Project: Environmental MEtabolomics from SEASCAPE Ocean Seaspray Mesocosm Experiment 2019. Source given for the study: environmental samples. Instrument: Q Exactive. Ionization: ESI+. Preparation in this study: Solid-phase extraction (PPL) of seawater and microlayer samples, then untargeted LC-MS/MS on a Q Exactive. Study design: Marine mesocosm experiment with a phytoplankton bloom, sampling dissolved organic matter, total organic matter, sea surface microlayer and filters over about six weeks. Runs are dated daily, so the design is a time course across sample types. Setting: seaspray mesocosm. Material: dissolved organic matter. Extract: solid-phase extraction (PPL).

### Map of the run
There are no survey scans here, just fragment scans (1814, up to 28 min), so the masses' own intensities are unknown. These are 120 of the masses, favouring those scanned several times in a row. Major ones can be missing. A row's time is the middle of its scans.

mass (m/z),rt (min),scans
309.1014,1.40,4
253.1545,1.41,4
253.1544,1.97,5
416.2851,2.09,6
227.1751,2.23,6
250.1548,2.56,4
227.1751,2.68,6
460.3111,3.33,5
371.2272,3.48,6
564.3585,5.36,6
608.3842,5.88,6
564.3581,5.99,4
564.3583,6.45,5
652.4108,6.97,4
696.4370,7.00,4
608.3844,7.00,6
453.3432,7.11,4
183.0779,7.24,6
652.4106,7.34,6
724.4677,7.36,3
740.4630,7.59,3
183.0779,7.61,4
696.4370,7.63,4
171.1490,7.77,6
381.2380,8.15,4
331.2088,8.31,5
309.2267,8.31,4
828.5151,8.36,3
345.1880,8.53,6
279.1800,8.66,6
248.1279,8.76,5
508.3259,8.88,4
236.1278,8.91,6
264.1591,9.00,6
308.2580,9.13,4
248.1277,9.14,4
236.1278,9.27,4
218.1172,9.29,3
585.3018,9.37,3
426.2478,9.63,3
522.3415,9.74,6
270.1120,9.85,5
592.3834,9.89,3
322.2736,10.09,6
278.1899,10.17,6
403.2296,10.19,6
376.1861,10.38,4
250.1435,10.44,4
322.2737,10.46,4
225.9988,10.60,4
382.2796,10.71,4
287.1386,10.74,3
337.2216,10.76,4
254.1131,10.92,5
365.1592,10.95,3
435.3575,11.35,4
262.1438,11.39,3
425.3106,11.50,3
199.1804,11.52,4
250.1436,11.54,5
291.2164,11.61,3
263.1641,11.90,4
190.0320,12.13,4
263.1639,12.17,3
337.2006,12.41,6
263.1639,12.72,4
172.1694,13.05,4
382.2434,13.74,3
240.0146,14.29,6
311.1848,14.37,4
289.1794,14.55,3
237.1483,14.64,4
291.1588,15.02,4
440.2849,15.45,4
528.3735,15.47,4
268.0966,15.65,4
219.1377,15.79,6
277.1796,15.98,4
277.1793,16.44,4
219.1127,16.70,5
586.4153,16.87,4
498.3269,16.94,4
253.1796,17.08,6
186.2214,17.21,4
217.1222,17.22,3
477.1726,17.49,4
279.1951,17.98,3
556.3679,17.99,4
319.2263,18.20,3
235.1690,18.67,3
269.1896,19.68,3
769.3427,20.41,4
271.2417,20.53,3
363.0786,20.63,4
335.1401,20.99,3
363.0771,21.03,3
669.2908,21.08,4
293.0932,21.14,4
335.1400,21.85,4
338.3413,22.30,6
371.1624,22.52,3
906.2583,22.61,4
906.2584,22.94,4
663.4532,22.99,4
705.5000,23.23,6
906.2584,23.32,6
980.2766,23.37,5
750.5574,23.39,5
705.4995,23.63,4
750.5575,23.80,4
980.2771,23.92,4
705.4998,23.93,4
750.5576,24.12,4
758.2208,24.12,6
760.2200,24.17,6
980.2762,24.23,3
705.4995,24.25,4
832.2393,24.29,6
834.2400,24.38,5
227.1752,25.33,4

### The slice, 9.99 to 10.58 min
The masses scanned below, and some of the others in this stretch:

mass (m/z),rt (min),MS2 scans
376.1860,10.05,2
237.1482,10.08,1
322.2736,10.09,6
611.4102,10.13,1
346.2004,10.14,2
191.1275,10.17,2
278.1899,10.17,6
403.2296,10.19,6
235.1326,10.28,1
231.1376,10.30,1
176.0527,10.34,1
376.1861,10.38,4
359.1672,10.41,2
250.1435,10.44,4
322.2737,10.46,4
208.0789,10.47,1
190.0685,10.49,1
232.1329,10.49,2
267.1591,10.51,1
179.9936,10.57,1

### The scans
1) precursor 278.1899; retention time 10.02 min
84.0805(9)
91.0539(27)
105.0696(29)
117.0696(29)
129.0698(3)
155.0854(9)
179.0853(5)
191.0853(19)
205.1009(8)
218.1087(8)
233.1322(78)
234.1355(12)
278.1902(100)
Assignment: Neutral formula C20H23N ([M+H]+); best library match Amitriptyline, SMILES CN(C)CCC=C1c2ccccc2CCc2ccccc21. Class: Benzenoids / Dibenzocycloheptenes.
Fragment ions:
  m/z 278.1902 C20H24N+ precursor
  m/z 233.1322 C18H17+ (C2H7N lost)
  m/z 218.1087 C17H14+•
  m/z 205.1009 C16H13+ from *C=C1c2ccccc2CCc2ccccc21
  m/z 191.0853 C15H11+ (C5H13N lost)
  m/z 179.0853 C14H11+ (C6H13N lost)
  m/z 155.0854 C12H11+
  m/z 129.0698 C10H9+
  m/z 117.0696 C9H9+
  m/z 105.0696 C8H9+
  m/z 91.0539 C7H7+ benzyl/tropylium
  m/z 84.0805 C5H10N+

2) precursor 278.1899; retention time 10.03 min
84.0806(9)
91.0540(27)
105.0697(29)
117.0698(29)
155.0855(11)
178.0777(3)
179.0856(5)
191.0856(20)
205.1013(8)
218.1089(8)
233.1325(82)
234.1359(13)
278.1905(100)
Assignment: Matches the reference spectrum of Amitriptyline. Formula C20H23N, ion [M+H]+, structure CN(C)CCC=C1c2ccccc2CCc2ccccc21. Compound class: Benzenoids > Dibenzocycloheptenes.
Fragment ions:
  m/z 278.1905 C20H24N+ precursor
  m/z 233.1325 C18H17+ (C2H7N lost)
  m/z 205.1013 C16H13+ from *C=C1c2ccccc2CCc2ccccc21
  m/z 191.0856 C15H11+ (C5H13N lost)
  m/z 179.0856 C14H11+ (C6H13N lost)
  m/z 155.0855 C12H11+
  m/z 117.0698 C9H9+
  m/z 105.0697 C8H9+
  m/z 91.0540 C7H7+ benzyl/tropylium
  m/z 84.0806 C5H10N+

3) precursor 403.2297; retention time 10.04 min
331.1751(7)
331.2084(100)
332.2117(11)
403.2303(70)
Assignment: Likely formula C18H36O8 ([M+Na]+, ion C18H36NaO8+).
Fragment ions:
  m/z 403.2303 C18H36NaO8+ precursor
  m/z 331.2084 C15H32NaO6+ (C3H4O2 lost)
Possible structures for C18H36O8 [M+Na]+ (probability):
  24% CCC(C)COCCOCCOCCOCCOCCOCCC(=O)O
  23% CC(O)COC(C)COC(C)COC(C)COC(C)COCCC(=O)O
  4% CCCCCOCCOCCOCCOCCOCCOCCC(=O)O
  49% not listed

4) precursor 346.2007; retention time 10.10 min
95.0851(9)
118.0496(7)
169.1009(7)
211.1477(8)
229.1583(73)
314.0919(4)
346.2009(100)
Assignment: Composition C20H28NO4+; not identified further.
Fragment ions:
  m/z 346.2009 C20H28NO4+ precursor
  m/z 229.1583 C16H21O+
  m/z 211.1477 C16H19+
  m/z 169.1009 C13H13+
  m/z 118.0496 C4H8NO3+
  m/z 95.0851 C7H11+

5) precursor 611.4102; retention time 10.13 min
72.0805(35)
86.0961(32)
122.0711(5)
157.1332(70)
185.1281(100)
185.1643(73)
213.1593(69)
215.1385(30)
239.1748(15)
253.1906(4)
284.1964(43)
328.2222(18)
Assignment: Likely formula C30H54N6O7 ([M+H]+, ion C30H55N6O7+). Likely class: Carboxylic acids and derivatives.
Fragment ions:
  m/z 328.2222 C16H30N3O4+
  m/z 284.1964 C14H26N3O3+
  m/z 253.1906 C14H25N2O2+
  m/z 239.1748 C13H23N2O2+
  m/z 215.1385 C10H19N2O3+
  m/z 213.1593 C11H21N2O2+
  m/z 185.1643 C10H21N2O+
  m/z 185.1281 C9H17N2O2+
  m/z 157.1332 C8H17N2O+
  m/z 122.0711 C6H8N3+
  m/z 86.0961 C5H12N+
  m/z 72.0805 C4H10N+

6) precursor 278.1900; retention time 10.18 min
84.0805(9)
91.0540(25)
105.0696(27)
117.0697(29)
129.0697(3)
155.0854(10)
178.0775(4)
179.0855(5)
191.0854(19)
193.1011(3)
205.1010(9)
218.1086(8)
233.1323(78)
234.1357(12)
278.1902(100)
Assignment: Level 2: Amitriptyline | C20H23N | [M+H]+ | CN(C)CCC=C1c2ccccc2CCc2ccccc21. (Benzenoids > Dibenzocycloheptenes).
Fragment ions:
  m/z 278.1902 C20H24N+ precursor
  m/z 233.1323 C18H17+ (C2H7N lost)
  m/z 218.1086 C17H14+•
  m/z 205.1010 C16H13+ from *C=C1c2ccccc2CCc2ccccc21
  m/z 193.1011 C15H13+ (C5H11N lost)
  m/z 191.0854 C15H11+ (C5H13N lost)
  m/z 179.0855 C14H11+ (C6H13N lost)
  m/z 155.0854 C12H11+
  m/z 129.0697 C10H9+
  m/z 117.0697 C9H9+
  m/z 105.0696 C8H9+
  m/z 91.0540 C7H7+ benzyl/tropylium
  m/z 84.0805 C5H10N+

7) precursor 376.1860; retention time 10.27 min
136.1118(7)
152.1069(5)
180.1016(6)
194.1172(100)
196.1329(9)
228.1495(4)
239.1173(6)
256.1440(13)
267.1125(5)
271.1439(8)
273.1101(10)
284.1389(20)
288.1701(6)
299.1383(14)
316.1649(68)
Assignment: Composition C19H26N3O5+; not identified further.
Fragment ions:
  m/z 316.1649 C17H22N3O3+ (C2H4O2 lost)
  m/z 299.1383 C17H19N2O3+ (C2H7NO2 lost)
  m/z 288.1701 C16H22N3O2+ (C3H4O3 lost)
  m/z 284.1389 C16H18N3O2+ (C3H8O3 lost)
  m/z 273.1101 C14H15N3O3+•
  m/z 271.1439 C16H19N2O2+
  m/z 267.1125 C16H15N2O2+
  m/z 256.1440 C15H18N3O+
  m/z 239.1173 C15H15N2O+
  m/z 228.1495 C14H18N3+
  m/z 196.1329 C11H18NO2+
  m/z 194.1172 C11H16NO2+
  m/z 180.1016 C10H14NO2+
  m/z 152.1069 C9H14NO+
  m/z 136.1118 C9H14N+

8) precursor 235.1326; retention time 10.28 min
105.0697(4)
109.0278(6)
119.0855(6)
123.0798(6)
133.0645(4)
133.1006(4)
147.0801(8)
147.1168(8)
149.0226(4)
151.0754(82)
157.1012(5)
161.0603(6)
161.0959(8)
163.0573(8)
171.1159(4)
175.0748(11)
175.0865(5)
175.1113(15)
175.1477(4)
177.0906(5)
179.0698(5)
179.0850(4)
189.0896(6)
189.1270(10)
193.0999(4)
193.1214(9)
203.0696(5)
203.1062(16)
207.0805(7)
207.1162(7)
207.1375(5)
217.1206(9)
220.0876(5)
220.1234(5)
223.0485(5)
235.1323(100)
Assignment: Composition C14H19O3+; not identified further. This scan alone may not settle the call.
Fragment ions:
  m/z 235.1323 C14H19O3+ precursor
  m/z 207.1375 C13H19O2+ (CO lost)
  m/z 203.1062 C13H15O2+ (CH4O lost)
  m/z 193.1214 C12H17O2+ (C2H2O lost)
  m/z 189.1270 C13H17O+ (CH2O2 lost)
  m/z 179.0698 C10H11O3+ (C4H8 lost)
  m/z 177.0906 C11H13O2+ (C3H6O lost)
  m/z 175.1113 C12H15O+ (C2H4O2 lost)
  m/z 175.0748 C11H11O2+ (C3H8O lost)
  m/z 171.1159 C13H15+ (CH2O2 + H2O lost)
  m/z 161.0959 C11H13O+ (C3H6O2 lost)
  m/z 161.0603 C10H9O2+ (C4H10O lost)
  m/z 157.1012 C12H13+ (C2H6O3 lost)
  m/z 151.0754 C9H11O2+ (C5H8O lost)
  m/z 149.0226 C8H5O3+ (C6H14 lost)
  m/z 147.1168 C11H15+ (C3H4O3 lost)
  m/z 147.0801 C10H11O+ (C4H8O2 lost)
  m/z 133.1006 C10H13+
  m/z 133.0645 C9H9O+
  m/z 123.0798 C8H11O+
  m/z 119.0855 C9H11+
  m/z 109.0278 C6H5O2+
  m/z 105.0697 C8H9+

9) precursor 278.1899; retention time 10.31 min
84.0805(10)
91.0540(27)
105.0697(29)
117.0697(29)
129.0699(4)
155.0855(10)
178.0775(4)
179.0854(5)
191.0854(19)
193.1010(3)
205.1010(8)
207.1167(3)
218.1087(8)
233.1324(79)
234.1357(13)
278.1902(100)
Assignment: Neutral formula C20H23N ([M+H]+); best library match Amitriptyline, SMILES CN(C)CCC=C1c2ccccc2CCc2ccccc21. A positional isomer or stereoisomer could give the same spectrum. Class: Benzenoids / Dibenzocycloheptenes.
Fragment ions:
  m/z 278.1902 C20H24N+ precursor
  m/z 233.1324 C18H17+ (C2H7N lost)
  m/z 207.1167 C16H15+ from *C=C1c2ccccc2CCc2ccccc21
  m/z 205.1010 C16H13+ from *C=C1c2ccccc2CCc2ccccc21
  m/z 193.1010 C15H13+ (C5H11N lost)
  m/z 191.0854 C15H11+ (C5H13N lost)
  m/z 179.0854 C14H11+ (C6H13N lost)
  m/z 155.0855 C12H11+
  m/z 129.0699 C10H9+
  m/z 117.0697 C9H9+
  m/z 105.0697 C8H9+
  m/z 91.0540 C7H7+ benzyl/tropylium
  m/z 84.0805 C5H10N+

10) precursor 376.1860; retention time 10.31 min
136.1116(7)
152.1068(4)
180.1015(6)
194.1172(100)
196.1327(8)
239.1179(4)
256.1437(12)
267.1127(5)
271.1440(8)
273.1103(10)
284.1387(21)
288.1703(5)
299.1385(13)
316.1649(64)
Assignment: Composition C19H26N3O5+; not identified further.
Fragment ions:
  m/z 316.1649 C17H22N3O3+ (C2H4O2 lost)
  m/z 299.1385 C17H19N2O3+ (C2H7NO2 lost)
  m/z 288.1703 C16H22N3O2+ (C3H4O3 lost)
  m/z 284.1387 C16H18N3O2+ (C3H8O3 lost)
  m/z 273.1103 C14H15N3O3+•
  m/z 271.1440 C16H19N2O2+
  m/z 267.1127 C16H15N2O2+
  m/z 256.1437 C15H18N3O+
  m/z 239.1179 C15H15N2O+
  m/z 196.1327 C11H18NO2+
  m/z 194.1172 C11H16NO2+
  m/z 180.1015 C10H14NO2+
  m/z 152.1068 C9H14NO+
  m/z 136.1116 C9H14N+

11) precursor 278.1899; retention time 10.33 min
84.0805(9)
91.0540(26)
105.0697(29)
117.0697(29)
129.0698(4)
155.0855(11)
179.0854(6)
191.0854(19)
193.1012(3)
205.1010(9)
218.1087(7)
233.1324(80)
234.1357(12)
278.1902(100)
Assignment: Neutral formula C20H23N ([M+H]+); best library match Amitriptyline, SMILES CN(C)CCC=C1c2ccccc2CCc2ccccc21. Class: Benzenoids > Dibenzocycloheptenes.
Fragment ions:
  m/z 278.1902 C20H24N+ precursor
  m/z 233.1324 C18H17+ (C2H7N lost)
  m/z 205.1010 C16H13+ from *C=C1c2ccccc2CCc2ccccc21
  m/z 193.1012 C15H13+ (C5H11N lost)
  m/z 191.0854 C15H11+ (C5H13N lost)
  m/z 179.0854 C14H11+ (C6H13N lost)
  m/z 155.0855 C12H11+
  m/z 129.0698 C10H9+
  m/z 117.0697 C9H9+
  m/z 105.0697 C8H9+
  m/z 91.0540 C7H7+ benzyl/tropylium
  m/z 84.0805 C5H10N+

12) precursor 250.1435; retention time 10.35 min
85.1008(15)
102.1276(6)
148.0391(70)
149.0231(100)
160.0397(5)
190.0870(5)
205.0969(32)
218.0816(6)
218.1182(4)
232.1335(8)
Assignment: Composition C14H20NO3+; not identified further. Likely class: Benzene and substituted derivatives.
Fragment ions:
  m/z 232.1335 C14H18NO2+ (H2O lost)
  m/z 149.0231 C8H5O3+
  m/z 148.0391 C8H6NO2+
  m/z 102.1276 C6H16N+
  m/z 85.1008 C6H13+

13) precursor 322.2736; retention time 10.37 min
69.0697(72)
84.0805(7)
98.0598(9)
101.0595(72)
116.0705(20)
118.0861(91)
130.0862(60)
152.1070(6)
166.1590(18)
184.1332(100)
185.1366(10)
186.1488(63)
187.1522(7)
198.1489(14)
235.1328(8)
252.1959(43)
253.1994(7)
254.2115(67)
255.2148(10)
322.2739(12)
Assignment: Likely formula C20H35NO2 ([M+H]+, ion C20H36NO2+).
Fragment ions:
  m/z 322.2739 C20H36NO2+ precursor
  m/z 254.2115 C15H28NO2+ (C5H8 lost)
  m/z 252.1959 C15H26NO2+ (C5H10 lost)
  m/z 198.1489 C11H20NO2+
  m/z 186.1488 C10H20NO2+
  m/z 184.1332 C10H18NO2+
  m/z 166.1590 C11H20N+
  m/z 152.1070 C9H14NO+
  m/z 130.0862 C6H12NO2+
  m/z 118.0861 C5H12NO2+
  m/z 116.0705 C5H10NO2+
  m/z 101.0595 C5H9O2+
  m/z 98.0598 C5H8NO+
  m/z 84.0805 C5H10N+
  m/z 69.0697 C5H9+

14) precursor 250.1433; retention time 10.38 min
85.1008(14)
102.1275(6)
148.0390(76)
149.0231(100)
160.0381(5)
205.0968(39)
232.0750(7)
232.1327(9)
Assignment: Composition C14H20NO3+; not identified further. Likely class: Benzene and substituted derivatives.
Fragment ions:
  m/z 232.1327 C14H18NO2+ (H2O lost)
  m/z 149.0231 C8H5O3+
  m/z 148.0390 C8H6NO2+
  m/z 102.1275 C6H16N+
  m/z 85.1008 C6H13+

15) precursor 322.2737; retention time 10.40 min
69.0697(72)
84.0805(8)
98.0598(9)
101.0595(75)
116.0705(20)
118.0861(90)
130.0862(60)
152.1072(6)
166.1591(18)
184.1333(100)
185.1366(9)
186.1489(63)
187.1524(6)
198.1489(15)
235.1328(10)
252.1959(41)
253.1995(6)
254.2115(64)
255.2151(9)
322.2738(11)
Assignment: Likely formula C20H35NO2 ([M+H]+, ion C20H36NO2+).
Fragment ions:
  m/z 322.2738 C20H36NO2+ precursor
  m/z 254.2115 C15H28NO2+ (C5H8 lost)
  m/z 252.1959 C15H26NO2+ (C5H10 lost)
  m/z 198.1489 C11H20NO2+
  m/z 186.1489 C10H20NO2+
  m/z 184.1333 C10H18NO2+
  m/z 166.1591 C11H20N+
  m/z 152.1072 C9H14NO+
  m/z 130.0862 C6H12NO2+
  m/z 118.0861 C5H12NO2+
  m/z 116.0705 C5H10NO2+
  m/z 101.0595 C5H9O2+
  m/z 98.0598 C5H8NO+
  m/z 84.0805 C5H10N+
  m/z 69.0697 C5H9+

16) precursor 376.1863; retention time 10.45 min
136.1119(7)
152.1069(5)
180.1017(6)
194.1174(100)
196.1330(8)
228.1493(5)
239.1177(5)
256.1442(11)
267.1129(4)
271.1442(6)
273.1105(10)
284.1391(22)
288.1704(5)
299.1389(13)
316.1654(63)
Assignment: Composition C19H26N3O5+; not identified further.
Fragment ions:
  m/z 316.1654 C17H22N3O3+ (C2H4O2 lost)
  m/z 299.1389 C17H19N2O3+ (C2H7NO2 lost)
  m/z 288.1704 C16H22N3O2+ (C3H4O3 lost)
  m/z 284.1391 C16H18N3O2+ (C3H8O3 lost)
  m/z 271.1442 C16H19N2O2+
  m/z 267.1129 C16H15N2O2+
  m/z 256.1442 C15H18N3O+
  m/z 239.1177 C15H15N2O+
  m/z 228.1493 C14H18N3+
  m/z 196.1330 C11H18NO2+
  m/z 194.1174 C11H16NO2+
  m/z 180.1017 C10H14NO2+
  m/z 152.1069 C9H14NO+
  m/z 136.1119 C9H14N+

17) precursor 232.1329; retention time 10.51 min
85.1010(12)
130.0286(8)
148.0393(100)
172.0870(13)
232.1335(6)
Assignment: Likely formula C14H17NO2 ([M+H]+, ion C14H18NO2+).
Fragment ions:
  m/z 232.1335 C14H18NO2+ precursor
  m/z 172.0870 C12H12O+•
  m/z 148.0393 C8H6NO2+ (C6H12 lost)
  m/z 85.1010 C6H13+

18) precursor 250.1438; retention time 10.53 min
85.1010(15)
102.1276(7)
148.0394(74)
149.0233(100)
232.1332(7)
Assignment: Composition C14H20NO3+; not identified further. Likely class: Benzene and substituted derivatives.
Fragment ions:
  m/z 232.1332 C14H18NO2+ (H2O lost)
  m/z 149.0233 C8H5O3+
  m/z 148.0394 C8H6NO2+
  m/z 102.1276 C6H16N+
  m/z 85.1010 C6H13+

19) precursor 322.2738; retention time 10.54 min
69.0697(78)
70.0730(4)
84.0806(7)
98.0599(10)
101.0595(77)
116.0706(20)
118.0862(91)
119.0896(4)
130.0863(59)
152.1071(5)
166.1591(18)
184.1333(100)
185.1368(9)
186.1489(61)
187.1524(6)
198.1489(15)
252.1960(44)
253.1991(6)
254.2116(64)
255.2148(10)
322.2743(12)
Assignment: Likely formula C20H35NO2 ([M+H]+, ion C20H36NO2+).
Fragment ions:
  m/z 322.2743 C20H36NO2+ precursor
  m/z 254.2116 C15H28NO2+ (C5H8 lost)
  m/z 252.1960 C15H26NO2+ (C5H10 lost)
  m/z 198.1489 C11H20NO2+
  m/z 186.1489 C10H20NO2+
  m/z 184.1333 C10H18NO2+
  m/z 166.1591 C11H20N+
  m/z 152.1071 C9H14NO+
  m/z 130.0863 C6H12NO2+
  m/z 118.0862 C5H12NO2+
  m/z 116.0706 C5H10NO2+
  m/z 101.0595 C5H9O2+
  m/z 98.0599 C5H8NO+
  m/z 84.0806 C5H10N+
  m/z 69.0697 C5H9+

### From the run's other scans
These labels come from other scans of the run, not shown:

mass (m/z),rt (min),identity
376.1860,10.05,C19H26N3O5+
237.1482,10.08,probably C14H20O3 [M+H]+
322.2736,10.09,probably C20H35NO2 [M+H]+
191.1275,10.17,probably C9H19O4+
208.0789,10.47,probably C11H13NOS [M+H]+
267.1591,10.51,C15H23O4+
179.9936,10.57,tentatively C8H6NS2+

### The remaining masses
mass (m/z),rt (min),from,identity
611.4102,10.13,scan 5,probably C30H54N6O7 [M+H]+
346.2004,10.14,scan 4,C20H28NO4+
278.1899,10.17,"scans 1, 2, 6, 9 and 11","putatively Amitriptyline, C20H23N [M+H]+"
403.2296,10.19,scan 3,probably C18H36O8 [M+Na]+
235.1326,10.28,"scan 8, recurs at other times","probably C14H19O3+ (perhaps background, or a peak's tail)"
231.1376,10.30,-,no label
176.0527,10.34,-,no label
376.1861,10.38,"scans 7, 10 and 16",C19H26N3O5+
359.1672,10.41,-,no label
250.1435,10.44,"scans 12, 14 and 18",C14H20NO3+
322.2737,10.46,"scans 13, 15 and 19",probably C20H35NO2 [M+H]+
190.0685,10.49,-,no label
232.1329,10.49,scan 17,probably C14H17NO2 [M+H]+